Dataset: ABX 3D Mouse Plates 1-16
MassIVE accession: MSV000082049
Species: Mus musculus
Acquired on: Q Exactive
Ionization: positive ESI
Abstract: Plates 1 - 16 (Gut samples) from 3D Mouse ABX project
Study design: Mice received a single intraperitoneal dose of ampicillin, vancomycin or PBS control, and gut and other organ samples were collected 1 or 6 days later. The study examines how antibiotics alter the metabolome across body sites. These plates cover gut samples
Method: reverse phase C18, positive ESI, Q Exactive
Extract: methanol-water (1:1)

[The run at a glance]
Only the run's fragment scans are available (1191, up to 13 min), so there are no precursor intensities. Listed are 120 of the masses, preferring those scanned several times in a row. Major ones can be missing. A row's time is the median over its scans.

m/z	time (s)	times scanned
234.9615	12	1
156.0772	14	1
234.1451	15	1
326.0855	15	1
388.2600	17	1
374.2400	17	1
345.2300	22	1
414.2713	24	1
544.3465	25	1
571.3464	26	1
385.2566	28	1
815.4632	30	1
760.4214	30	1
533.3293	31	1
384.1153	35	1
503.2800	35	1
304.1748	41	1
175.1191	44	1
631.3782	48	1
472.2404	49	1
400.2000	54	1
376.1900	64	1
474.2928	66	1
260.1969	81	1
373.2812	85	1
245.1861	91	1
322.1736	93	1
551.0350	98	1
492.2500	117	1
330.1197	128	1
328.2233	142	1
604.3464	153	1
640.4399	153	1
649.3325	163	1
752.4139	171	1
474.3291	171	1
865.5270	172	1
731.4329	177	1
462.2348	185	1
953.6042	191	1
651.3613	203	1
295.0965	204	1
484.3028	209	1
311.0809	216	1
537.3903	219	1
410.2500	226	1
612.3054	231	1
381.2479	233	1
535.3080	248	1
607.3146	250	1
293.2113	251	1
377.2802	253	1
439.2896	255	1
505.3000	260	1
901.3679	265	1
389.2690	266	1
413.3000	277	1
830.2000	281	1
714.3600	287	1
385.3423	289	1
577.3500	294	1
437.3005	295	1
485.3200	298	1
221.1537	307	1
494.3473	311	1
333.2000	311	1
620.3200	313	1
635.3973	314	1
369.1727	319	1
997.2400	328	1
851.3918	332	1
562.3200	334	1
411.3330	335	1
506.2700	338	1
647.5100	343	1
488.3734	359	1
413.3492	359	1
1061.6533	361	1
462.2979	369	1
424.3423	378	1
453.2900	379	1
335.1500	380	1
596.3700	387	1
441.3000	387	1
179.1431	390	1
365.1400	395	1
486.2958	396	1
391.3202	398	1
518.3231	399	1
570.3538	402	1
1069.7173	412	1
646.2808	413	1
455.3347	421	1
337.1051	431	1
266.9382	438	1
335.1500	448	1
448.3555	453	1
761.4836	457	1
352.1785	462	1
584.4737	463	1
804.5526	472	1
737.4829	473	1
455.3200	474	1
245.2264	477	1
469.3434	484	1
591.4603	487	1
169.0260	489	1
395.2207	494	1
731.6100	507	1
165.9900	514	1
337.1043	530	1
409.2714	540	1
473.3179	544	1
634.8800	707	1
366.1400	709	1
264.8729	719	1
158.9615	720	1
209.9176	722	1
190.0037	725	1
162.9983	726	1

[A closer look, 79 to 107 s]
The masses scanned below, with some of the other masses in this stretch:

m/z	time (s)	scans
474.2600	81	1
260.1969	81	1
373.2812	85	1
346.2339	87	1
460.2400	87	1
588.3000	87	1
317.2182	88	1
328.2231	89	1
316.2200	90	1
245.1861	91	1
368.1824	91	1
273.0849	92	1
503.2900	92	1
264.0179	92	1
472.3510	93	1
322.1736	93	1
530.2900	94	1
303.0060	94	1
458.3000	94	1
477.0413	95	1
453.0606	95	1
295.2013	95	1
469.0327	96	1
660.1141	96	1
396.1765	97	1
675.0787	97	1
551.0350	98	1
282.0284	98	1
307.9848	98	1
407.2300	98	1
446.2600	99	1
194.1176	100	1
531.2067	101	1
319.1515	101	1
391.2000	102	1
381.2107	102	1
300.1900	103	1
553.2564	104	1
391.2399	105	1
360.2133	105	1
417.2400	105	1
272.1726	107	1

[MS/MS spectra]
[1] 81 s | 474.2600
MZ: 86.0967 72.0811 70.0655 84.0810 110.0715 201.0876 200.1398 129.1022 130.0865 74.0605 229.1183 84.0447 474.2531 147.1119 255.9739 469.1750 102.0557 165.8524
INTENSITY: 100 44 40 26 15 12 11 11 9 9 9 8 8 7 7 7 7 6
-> Tentative formulas, best first: C25H36N3O6+, score 0.16. Low-mass fragments fit 102.0557 C4H8NO2+, 86.0967 C5H12N+, 84.0810 C5H10N+, 84.0447 C4H6NO+, 74.0605 C3H8NO+, 72.0811 C4H10N+, 70.0655 C4H8N+.

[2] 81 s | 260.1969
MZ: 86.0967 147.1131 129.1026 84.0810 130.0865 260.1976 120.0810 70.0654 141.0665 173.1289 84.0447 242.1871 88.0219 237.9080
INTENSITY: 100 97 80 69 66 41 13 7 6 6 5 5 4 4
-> C12H26N3O3+; most likely C12H25N3O3 as [M+H]+. No structure assigned. Class: Carboxylic acids and derivatives.
Peaks:
  m/z 260.1976 precursor
  m/z 242.1871 C12H24N3O2+ (loss of H2O)
  m/z 173.1289 C8H17N2O2+ (loss of C4H9NO)
  m/z 147.1131 C6H15N2O2+
  m/z 141.0665 C6H9N2O2+
  m/z 130.0865 C6H12NO2+
  m/z 129.1026 C6H13N2O+
  m/z 120.0810 C8H10N+
  m/z 86.0967 C5H12N+
  m/z 84.0810 C5H10N+
  m/z 84.0447 C4H6NO+
  m/z 70.0654 C4H8N+
Ranked candidates for C12H25N3O3 [M+H]+:
  isoleucyl-lysine, CCC(C)C(N)C(=O)NC(CCCCN)C(=O)O, p=20%
  leucyllysine, CC(C)CC(N)C(=O)NC(CCCCN)C(=O)O, p=12%
  not listed, p=68%

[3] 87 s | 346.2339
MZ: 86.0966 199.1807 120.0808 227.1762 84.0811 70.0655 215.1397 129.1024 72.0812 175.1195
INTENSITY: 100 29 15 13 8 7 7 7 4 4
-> [M+H]+ of C16H31N3O5; a weak lead is Leu-Leu-Thr, CC(C)CC(N)C(=O)NC(CC(C)C)C(=O)NC(C(=O)O)C(C)O or something close to it.
Peaks:
  m/z 227.1762 C12H23N2O2+
  m/z 215.1397 C10H19N2O3+
  m/z 199.1807 C11H23N2O+
  m/z 129.1024 C6H13N2O+
  m/z 120.0808 C8H10N+
  m/z 86.0966 C5H12N+
  m/z 84.0811 C5H10N+
  m/z 72.0812 C4H10N+
  m/z 70.0655 C4H8N+

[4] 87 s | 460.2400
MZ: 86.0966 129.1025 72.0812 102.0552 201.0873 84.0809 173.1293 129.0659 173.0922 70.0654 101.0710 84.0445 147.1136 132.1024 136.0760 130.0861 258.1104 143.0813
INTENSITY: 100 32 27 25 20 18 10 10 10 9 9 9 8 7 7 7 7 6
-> C19H34N5O8+; most likely C19H33N5O8 as [M+H]+. No structure assigned.
Peaks:
  m/z 201.0873 C8H13N2O4+
  m/z 173.1293 C8H17N2O2+
  m/z 173.0922 C7H13N2O3+
  m/z 147.1136 C6H15N2O2+
  m/z 143.0813 C6H11N2O2+
  m/z 136.0760 C8H10NO+
  m/z 132.1024 C6H14NO2+
  m/z 130.0861 C6H12NO2+
  m/z 129.1025 C6H13N2O+
  m/z 129.0659 C5H9N2O2+
  m/z 102.0552 C4H8NO2+
  m/z 101.0710 C4H9N2O+
  m/z 86.0966 C5H12N+
  m/z 84.0809 C5H10N+
  m/z 84.0445 C4H6NO+
  m/z 72.0812 C4H10N+
  m/z 70.0654 C4H8N+

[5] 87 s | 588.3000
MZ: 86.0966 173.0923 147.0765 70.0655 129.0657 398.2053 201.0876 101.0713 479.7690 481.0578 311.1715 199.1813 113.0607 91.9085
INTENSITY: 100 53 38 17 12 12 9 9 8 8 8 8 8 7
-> Low-mass fragments fit 173.0923 C7H13N2O3+, 147.0765 C5H11N2O3+, 129.0657 C5H9N2O2+, 113.0607 C6H9O2+, 101.0713 C4H9N2O+, 86.0966 C5H12N+, 70.0655 C4H8N+.

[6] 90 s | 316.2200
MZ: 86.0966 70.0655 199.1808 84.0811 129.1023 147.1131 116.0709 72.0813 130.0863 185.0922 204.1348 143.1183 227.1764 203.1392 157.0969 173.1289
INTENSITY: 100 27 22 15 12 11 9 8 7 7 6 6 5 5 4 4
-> Low-mass fragments fit 147.1131 C6H15N2O2+, 116.0709 C5H10NO2+, 86.0966 C5H12N+, 84.0811 C5H10N+, 72.0813 C4H10N+, 70.0655 C4H8N+.

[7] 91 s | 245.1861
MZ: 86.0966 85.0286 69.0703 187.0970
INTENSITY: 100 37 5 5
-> [M+H]+ of C12H24N2O3; a weak lead is Leucylleucine, CC(C)CC(N)C(=O)NC(CC(C)C)C(=O)O or something close to it. Class: Carboxylic acids and derivatives.
Peaks:
  m/z 86.0966 C5H12N+
  m/z 85.0286 C4H5O2+
  m/z 69.0703 C5H9+

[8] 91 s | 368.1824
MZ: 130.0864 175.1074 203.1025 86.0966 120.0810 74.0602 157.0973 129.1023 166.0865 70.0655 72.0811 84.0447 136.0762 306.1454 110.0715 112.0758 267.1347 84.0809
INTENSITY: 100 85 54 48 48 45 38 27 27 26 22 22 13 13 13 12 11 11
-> [M+H]+ of C17H25N3O6; a weak lead is Thr-Thr-Phe, CC(O)C(N)C(=O)NC(C(=O)NC(Cc1ccccc1)C(=O)O)C(C)O or something close to it. Class: Polypeptides.
Peaks:
  m/z 306.1454 C15H20N3O4+ (loss of C2H6O2)
  m/z 267.1347 C13H19N2O4+
  m/z 203.1025 C8H15N2O4+
  m/z 175.1074 C7H15N2O3+
  m/z 166.0865 C9H12NO2+
  m/z 157.0973 C7H13N2O2+
  m/z 136.0762 C8H10NO+
  m/z 130.0864 C6H12NO2+
  m/z 129.1023 C6H13N2O+
  m/z 120.0810 C8H10N+
  m/z 112.0758 C6H10NO+
  m/z 110.0715 C5H8N3+
  m/z 86.0966 C5H12N+
  m/z 84.0809 C5H10N+
  m/z 84.0447 C4H6NO+
  m/z 74.0602 C3H8NO+
  m/z 72.0811 C4H10N+
  m/z 70.0655 C4H8N+

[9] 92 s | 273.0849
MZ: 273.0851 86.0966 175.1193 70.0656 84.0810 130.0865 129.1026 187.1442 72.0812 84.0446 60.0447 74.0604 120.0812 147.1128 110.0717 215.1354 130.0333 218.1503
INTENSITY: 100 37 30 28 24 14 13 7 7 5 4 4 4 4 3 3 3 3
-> Tentative composition C12H14N2NaO4+. Another ion of the same compound would help confirm this.
Peaks:
  m/z 273.0851 precursor
  m/z 130.0865 C6H12NO2+
  m/z 120.0812 C8H10N+
  m/z 84.0810 C5H10N+
  m/z 84.0446 C4H6NO+
  m/z 74.0604 C3H8NO+
  m/z 72.0812 C4H10N+
  m/z 70.0656 C4H8N+
  m/z 60.0447 C2H6NO+

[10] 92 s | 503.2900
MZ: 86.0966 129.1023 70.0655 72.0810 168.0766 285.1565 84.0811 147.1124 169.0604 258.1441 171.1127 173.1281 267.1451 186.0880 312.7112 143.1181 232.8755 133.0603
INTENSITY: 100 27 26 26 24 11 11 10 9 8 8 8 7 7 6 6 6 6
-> Low-mass fragments fit 169.0604 C7H9N2O3+, 168.0766 C7H10N3O2+, 147.1124 C6H15N2O2+, 86.0966 C5H12N+, 84.0811 C5H10N+, 72.0810 C4H10N+, 70.0655 C4H8N+.

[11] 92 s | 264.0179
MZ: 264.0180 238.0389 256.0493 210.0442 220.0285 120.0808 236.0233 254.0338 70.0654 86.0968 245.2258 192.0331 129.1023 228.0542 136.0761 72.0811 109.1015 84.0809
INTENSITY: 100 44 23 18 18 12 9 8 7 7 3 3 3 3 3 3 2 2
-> Precursor loses CO to 236.0233, CO2 to 220.0285. Low-mass fragments fit 70.0654 C4H8N+.

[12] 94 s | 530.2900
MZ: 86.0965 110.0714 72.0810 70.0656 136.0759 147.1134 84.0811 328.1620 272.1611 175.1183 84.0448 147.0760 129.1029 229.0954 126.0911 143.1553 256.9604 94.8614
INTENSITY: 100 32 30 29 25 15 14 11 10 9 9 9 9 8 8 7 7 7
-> Tentative formulas, best first: C25H44N3O7S+, score 0.18. Low-mass fragments fit 147.0760 C5H11N2O3+, 143.1553 C8H19N2+, 136.0759 C8H10NO+, 129.1029 C6H13N2O+, 110.0714 C5H8N3+, 86.0965 C5H12N+, 84.0811 C5H10N+, 84.0448 C4H6NO+, 72.0810 C4H10N+, 70.0656 C4H8N+.

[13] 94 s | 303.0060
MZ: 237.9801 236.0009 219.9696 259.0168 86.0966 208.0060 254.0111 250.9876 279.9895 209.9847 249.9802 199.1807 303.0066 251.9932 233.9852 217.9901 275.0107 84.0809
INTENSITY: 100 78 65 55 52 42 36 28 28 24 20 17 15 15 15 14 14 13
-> Likely iron adduct ion: FeC12H11N2O4+.

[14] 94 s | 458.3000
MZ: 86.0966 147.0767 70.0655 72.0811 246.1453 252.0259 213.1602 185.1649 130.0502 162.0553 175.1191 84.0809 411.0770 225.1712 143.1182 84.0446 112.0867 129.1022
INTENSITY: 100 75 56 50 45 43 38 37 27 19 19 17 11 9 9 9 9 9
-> Low-mass fragments fit 147.0767 C5H11N2O3+, 143.1182 C7H15N2O+, 130.0502 C5H8NO3+, 112.0867 C5H10N3+, 86.0966 C5H12N+, 84.0809 C5H10N+, 84.0446 C4H6NO+, 72.0811 C4H10N+, 70.0655 C4H8N+.

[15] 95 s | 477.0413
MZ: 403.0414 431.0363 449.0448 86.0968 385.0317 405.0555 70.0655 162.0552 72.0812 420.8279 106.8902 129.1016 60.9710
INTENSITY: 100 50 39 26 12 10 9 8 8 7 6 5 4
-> Tentative formulas, best first: C19H13N2O13+, score 0.77. If C19H13N2O13+: fragments: 449.0448 C18H13N2O12+, 431.0363 C18H11N2O11+, 405.0555 C17H13N2O10+, 403.0414 C17H11N2O10+, 385.0317 C17H9N2O9+, 162.0552 C9H8NO2+. Precursor loses CH2O2 to 431.0363, C2H2O3 to 403.0414.

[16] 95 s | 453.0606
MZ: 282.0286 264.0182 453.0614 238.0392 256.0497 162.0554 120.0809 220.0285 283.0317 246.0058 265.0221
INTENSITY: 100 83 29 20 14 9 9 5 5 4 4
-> Tentative formulas, best first: C18H17N2O10S+, score 0.53. Top candidate: [M+H]+ of C18H16N2O10S. If C18H17N2O10S+: assigned product ions: 282.0286 C8H12NO8S+, 264.0182 C8H10NO7S+, 246.0058 C8H8NO6S+, 220.0285 C7H10NO5S+, 162.0554 C9H8NO2+, 120.0809 C8H10N+.

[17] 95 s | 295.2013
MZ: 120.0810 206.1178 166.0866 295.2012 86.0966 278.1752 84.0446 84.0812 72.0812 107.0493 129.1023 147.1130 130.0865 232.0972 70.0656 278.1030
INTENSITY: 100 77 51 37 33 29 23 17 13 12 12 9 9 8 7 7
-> Composition C16H27N2O3+; not identified further. A better scan would help confirm this.
Peaks:
  m/z 295.2012 precursor
  m/z 278.1752 C16H24NO3+ (loss of NH3)
  m/z 206.1178 C12H16NO2+ (loss of C4H11NO)
  m/z 166.0866 C9H12NO2+
  m/z 147.1130 C6H15N2O2+
  m/z 130.0865 C6H12NO2+
  m/z 129.1023 C6H13N2O+
  m/z 120.0810 C8H10N+
  m/z 107.0493 C7H7O+
  m/z 86.0966 C5H12N+
  m/z 84.0812 C5H10N+
  m/z 84.0446 C4H6NO+
  m/z 72.0812 C4H10N+
  m/z 70.0656 C4H8N+

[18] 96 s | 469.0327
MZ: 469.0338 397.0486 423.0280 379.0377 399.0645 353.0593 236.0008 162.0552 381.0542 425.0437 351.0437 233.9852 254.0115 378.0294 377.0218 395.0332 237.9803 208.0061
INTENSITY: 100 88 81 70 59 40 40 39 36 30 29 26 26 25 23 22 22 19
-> Tentative formulas, best first: C21H13N2O9S+, score 0.26; C15H12F3N2O12+, score 0.18; C18H11F2N2O11+, score 0.17. Precursor loses CO2 to 425.0437, CH2O2 to 423.0280, C2H2O3 to 395.0332.

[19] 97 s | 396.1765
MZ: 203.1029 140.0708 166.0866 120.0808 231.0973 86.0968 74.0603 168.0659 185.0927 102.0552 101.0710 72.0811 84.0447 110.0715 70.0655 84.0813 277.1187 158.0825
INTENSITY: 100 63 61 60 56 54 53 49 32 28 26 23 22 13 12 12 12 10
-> [M+H]+ of C18H25N3O7; a weak lead is Thr-Glu-Phe, CC(O)C(N)C(=O)NC(CCC(=O)O)C(=O)NC(Cc1ccccc1)C(=O)O or something close to it.
Peaks:
  m/z 277.1187 C14H17N2O4+
  m/z 231.0973 C9H15N2O5+
  m/z 203.1029 C8H15N2O4+
  m/z 185.0927 C8H13N2O3+
  m/z 168.0659 C8H10NO3+
  m/z 166.0866 C9H12NO2+
  m/z 140.0708 C7H10NO2+
  m/z 120.0808 C8H10N+
  m/z 110.0715 C5H8N3+
  m/z 102.0552 C4H8NO2+
  m/z 101.0710 C4H9N2O+
  m/z 86.0968 C5H12N+
  m/z 84.0813 C5H10N+
  m/z 84.0447 C4H6NO+
  m/z 74.0603 C3H8NO+
  m/z 72.0811 C4H10N+
  m/z 70.0655 C4H8N+

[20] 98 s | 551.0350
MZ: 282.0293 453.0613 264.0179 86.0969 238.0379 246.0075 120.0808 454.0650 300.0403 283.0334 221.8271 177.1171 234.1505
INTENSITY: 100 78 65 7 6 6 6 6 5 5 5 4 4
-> Low-mass fragments fit 120.0808 C8H10N+, 86.0969 C5H12N+.

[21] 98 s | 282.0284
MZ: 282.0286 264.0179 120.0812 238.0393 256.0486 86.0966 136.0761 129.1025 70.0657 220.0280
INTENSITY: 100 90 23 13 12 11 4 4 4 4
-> Tentative formulas, best first: C8H12NO8S+, score 0.76. Top candidate: [M+H]+ of C8H11NO8S. If C8H12NO8S+: fragments: 264.0179 C8H10NO7S+, 238.0393 C7H12NO6S+, 220.0280 C7H10NO5S+, 86.0966 C5H12N+, 70.0657 C4H8N+. Precursor loses H2O to 264.0179, CO2 to 238.0393.

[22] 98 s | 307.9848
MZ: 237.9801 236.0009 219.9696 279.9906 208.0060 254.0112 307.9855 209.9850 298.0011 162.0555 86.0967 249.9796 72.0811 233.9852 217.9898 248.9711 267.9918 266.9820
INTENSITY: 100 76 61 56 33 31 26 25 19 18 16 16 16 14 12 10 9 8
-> Likely iron adduct ion: FeC11H10NO6+.

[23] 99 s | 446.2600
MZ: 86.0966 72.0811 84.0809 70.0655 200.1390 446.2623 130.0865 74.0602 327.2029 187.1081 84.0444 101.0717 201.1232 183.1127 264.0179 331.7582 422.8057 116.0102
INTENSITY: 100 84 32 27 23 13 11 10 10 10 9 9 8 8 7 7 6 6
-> C19H36N5O7+; most likely C19H35N5O7 as [M+H]+. No structure assigned. A better scan would help confirm this.
Peaks:
  m/z 446.2623 precursor
  m/z 327.2029 C15H27N4O4+
  m/z 201.1232 C9H17N2O3+
  m/z 200.1390 C9H18N3O2+
  m/z 187.1081 C8H15N2O3+
  m/z 183.1127 C9H15N2O2+
  m/z 130.0865 C6H12NO2+
  m/z 101.0717 C4H9N2O+
  m/z 86.0966 C5H12N+
  m/z 84.0809 C5H10N+
  m/z 84.0444 C4H6NO+
  m/z 74.0602 C3H8NO+
  m/z 72.0811 C4H10N+
  m/z 70.0655 C4H8N+
Ranked candidates for C19H35N5O7 [M+H]+:
  CC(C)CC(NC(=O)C(CO)NC(=O)C(CCC(N)=O)NC(=O)C(N)C(C)C)C(=O)O (in silico), p=9%
  CCC(C)C(NC(=O)C(CO)NC(=O)C(CCC(N)=O)NC(=O)C(N)C(C)C)C(=O)O (in silico), p=5%
  not listed, p=86%

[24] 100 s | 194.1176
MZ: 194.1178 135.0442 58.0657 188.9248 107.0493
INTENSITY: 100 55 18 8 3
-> Tentatively (4-carboxyphenyl)methyl-trimethylazanium, C[N+](C)(C)Cc1ccc(C(=O)O)cc1 (C11H16NO2, [M]+).
Peaks:
  m/z 194.1178 precursor
  m/z 135.0442 C8H7O2+ (loss of C3H9N)
  m/z 107.0493 C7H7O+ (loss of C4H9NO)
  m/z 58.0657 C3H8N+
Ranked candidates for C11H16NO2 [M]+:
  (4-carboxyphenyl)methyl-trimethylazanium, C[N+](C)(C)Cc1ccc(C(=O)O)cc1, p=57%
  (3-carboxyphenyl)methyl-trimethylazanium, C[N+](C)(C)Cc1cccc(C(=O)O)c1, p=6%
  not listed, p=37%

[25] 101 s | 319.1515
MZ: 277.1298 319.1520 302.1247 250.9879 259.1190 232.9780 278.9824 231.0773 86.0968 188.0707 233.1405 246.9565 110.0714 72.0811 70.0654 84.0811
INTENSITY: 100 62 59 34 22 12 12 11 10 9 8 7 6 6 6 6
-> Tentative composition C14H19N6O3+. A better scan would help confirm this.
Peaks:
  m/z 319.1520 precursor
  m/z 302.1247 C14H16N5O3+ (loss of NH3)
  m/z 277.1298 C13H17N4O3+ (loss of CH2N2)
  m/z 259.1190 C13H15N4O2+ (loss of CH4N2O)
  m/z 233.1405 C12H17N4O+ (loss of C2H2N2O2)
  m/z 231.0773 C12H11N2O3+ (loss of C2H8N4)
  m/z 188.0707 C11H10NO2+
  m/z 110.0714 C5H8N3+
  m/z 86.0968 C5H12N+
  m/z 84.0811 C5H10N+
  m/z 72.0811 C4H10N+
  m/z 70.0654 C4H8N+

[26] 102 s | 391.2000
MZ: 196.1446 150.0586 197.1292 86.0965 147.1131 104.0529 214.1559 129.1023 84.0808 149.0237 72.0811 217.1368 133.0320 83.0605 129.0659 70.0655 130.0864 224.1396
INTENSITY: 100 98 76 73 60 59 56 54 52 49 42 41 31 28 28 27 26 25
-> [M+H]+ of C16H30N4O5S; a weak lead is Gln-Leu-Met, CSCCC(NC(=O)C(CC(C)C)NC(=O)C(N)CCC(N)=O)C(=O)O or something close to it. Class: Polypeptides.
Peaks:
  m/z 224.1396 C11H18N3O2+
  m/z 217.1368 C10H21N2OS+
  m/z 214.1559 C10H20N3O2+
  m/z 197.1292 C10H17N2O2+
  m/z 196.1446 C10H18N3O+
  m/z 150.0586 C5H12NO2S+
  m/z 149.0237 C8H5O3+
  m/z 147.1131 C6H15N2O2+
  m/z 133.0320 C5H9O2S+
  m/z 130.0864 C6H12NO2+
  m/z 129.1023 C6H13N2O+
  m/z 129.0659 C5H9N2O2+
  m/z 104.0529 C4H10NS+
  m/z 86.0965 C5H12N+
  m/z 84.0808 C5H10N+
  m/z 83.0605 C4H7N2+
  m/z 72.0811 C4H10N+
  m/z 70.0655 C4H8N+
Ranked candidates for C16H30N4O5S [M+H]+:
  Gln-Leu-Met, CSCCC(NC(=O)C(CC(C)C)NC(=O)C(N)CCC(N)=O)C(=O)O, p=18%
  Gln-Ile-Met, CCC(C)C(NC(=O)C(N)CCC(N)=O)C(=O)NC(CCSC)C(=O)O, p=14%
  not listed, p=68%

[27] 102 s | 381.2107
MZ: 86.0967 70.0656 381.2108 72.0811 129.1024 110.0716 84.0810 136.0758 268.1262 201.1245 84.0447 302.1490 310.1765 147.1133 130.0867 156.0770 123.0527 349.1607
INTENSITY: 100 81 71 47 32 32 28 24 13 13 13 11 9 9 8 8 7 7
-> [M+Na]+ of C16H30N4O5; a weak lead is Gln-Val-Leu, CC(C)CC(NC(=O)C(NC(=O)C(N)CCC(N)=O)C(C)C)C(=O)O or something close to it. Another ion of the same compound would help confirm this.
Peaks:
  m/z 381.2108 precursor
  m/z 310.1765 C15H24N3O4+
  m/z 268.1262 C10H19N3NaO4+
  m/z 156.0770 C6H10N3O2+
  m/z 147.1133 C6H15N2O2+
  m/z 136.0758 C8H10NO+
  m/z 130.0867 C6H12NO2+
  m/z 129.1024 C6H13N2O+
  m/z 123.0527 C4H8N2NaO+
  m/z 110.0716 C5H8N3+
  m/z 86.0967 C5H12N+
  m/z 84.0810 C5H10N+
  m/z 84.0447 C4H6NO+
  m/z 72.0811 C4H10N+
  m/z 70.0656 C4H8N+

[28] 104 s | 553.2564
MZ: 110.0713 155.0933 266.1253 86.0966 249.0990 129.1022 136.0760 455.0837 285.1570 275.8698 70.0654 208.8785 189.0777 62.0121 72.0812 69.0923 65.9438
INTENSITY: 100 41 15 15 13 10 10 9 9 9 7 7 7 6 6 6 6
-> Tentative composition C23H37N8O6S+.
Peaks:
  m/z 266.1253 C11H16N5O3+
  m/z 249.0990 C11H13N4O3+
  m/z 189.0777 C9H9N4O+
  m/z 155.0933 C6H11N4O+
  m/z 136.0760 C8H10NO+
  m/z 129.1022 C6H13N2O+
  m/z 110.0713 C5H8N3+
  m/z 86.0966 C5H12N+
  m/z 72.0812 C4H10N+
  m/z 70.0654 C4H8N+

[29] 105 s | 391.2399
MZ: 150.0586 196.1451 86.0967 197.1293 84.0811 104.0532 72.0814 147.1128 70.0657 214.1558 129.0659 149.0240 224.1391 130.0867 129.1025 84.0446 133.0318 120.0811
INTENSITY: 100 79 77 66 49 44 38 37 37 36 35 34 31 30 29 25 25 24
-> C17H35N4O4S+; most likely C17H34N4O4S as [M+H]+. No structure assigned. A better scan would help confirm this.
Peaks:
  m/z 224.1391 C11H18N3O2+
  m/z 214.1558 C10H20N3O2+
  m/z 197.1293 C10H17N2O2+
  m/z 196.1451 C10H18N3O+
  m/z 150.0586 C5H12NO2S+
  m/z 149.0240 C8H5O3+
  m/z 147.1128 C6H15N2O2+
  m/z 133.0318 C5H9O2S+
  m/z 130.0867 C6H12NO2+
  m/z 129.1025 C6H13N2O+
  m/z 129.0659 C5H9N2O2+
  m/z 120.0811 C8H10N+
  m/z 104.0532 C4H10NS+
  m/z 86.0967 C5H12N+
  m/z 84.0811 C5H10N+
  m/z 84.0446 C4H6NO+
  m/z 72.0814 C4H10N+
  m/z 70.0657 C4H8N+

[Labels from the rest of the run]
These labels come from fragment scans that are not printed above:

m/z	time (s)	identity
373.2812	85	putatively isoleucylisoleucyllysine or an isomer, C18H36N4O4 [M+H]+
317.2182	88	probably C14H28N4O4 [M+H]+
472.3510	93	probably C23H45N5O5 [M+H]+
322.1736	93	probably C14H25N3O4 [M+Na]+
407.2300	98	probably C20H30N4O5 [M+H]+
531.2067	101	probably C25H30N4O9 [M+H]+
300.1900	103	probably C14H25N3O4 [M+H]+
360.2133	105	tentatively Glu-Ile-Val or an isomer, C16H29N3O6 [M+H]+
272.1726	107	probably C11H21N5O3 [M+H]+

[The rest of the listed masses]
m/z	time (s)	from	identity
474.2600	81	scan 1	no label
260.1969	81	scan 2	probably C12H25N3O3 [M+H]+
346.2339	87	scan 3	tentatively Leu-Leu-Thr or an isomer, C16H31N3O5 [M+H]+
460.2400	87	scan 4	probably C19H33N5O8 [M+H]+
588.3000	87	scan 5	no label
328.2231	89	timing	probably [M+H-H2O]+ of the molecule that gives 346.2339 (tentatively Leu-Leu-Thr or an isomer)
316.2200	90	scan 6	no label
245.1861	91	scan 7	tentatively Leucylleucine or an isomer, C12H24N2O3 [M+H]+
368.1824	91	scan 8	tentatively Thr-Thr-Phe or an isomer, C17H25N3O6 [M+H]+
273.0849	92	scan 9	tentatively C12H14N2NaO4+
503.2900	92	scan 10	no label
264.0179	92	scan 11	no label
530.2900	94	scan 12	no label
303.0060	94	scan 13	probably an iron adduct ion
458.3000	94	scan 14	no label
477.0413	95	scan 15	no label
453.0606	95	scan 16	no label
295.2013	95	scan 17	probably C16H27N2O3+
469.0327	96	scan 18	no label
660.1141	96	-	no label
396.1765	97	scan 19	tentatively Thr-Glu-Phe or an isomer, C18H25N3O7 [M+H]+
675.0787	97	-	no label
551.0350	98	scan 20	no label
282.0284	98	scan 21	no label
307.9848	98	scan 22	probably an iron adduct ion
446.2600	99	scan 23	probably C19H35N5O7 [M+H]+
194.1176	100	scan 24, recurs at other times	tentatively (4-carboxyphenyl)methyl-trimethylazanium, C11H16NO2 [M]+, usually a lab contaminant (perhaps background, or a peak's tail)
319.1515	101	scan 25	tentatively C14H19N6O3+
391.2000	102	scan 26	tentatively Gln-Leu-Met or an isomer, C16H30N4O5S [M+H]+
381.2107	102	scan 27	tentatively Gln-Val-Leu or an isomer, C16H30N4O5 [M+Na]+
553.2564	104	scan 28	tentatively C23H37N8O6S+
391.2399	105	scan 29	probably C17H34N4O4S [M+H]+
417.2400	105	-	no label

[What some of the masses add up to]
- At 87 s, 2 masses probably come from one molecule, tentatively Leu-Leu-Thr or an isomer (C16H31N3O5): 346.2339 [M+H]+ and 328.2231 [M+H-H2O]+.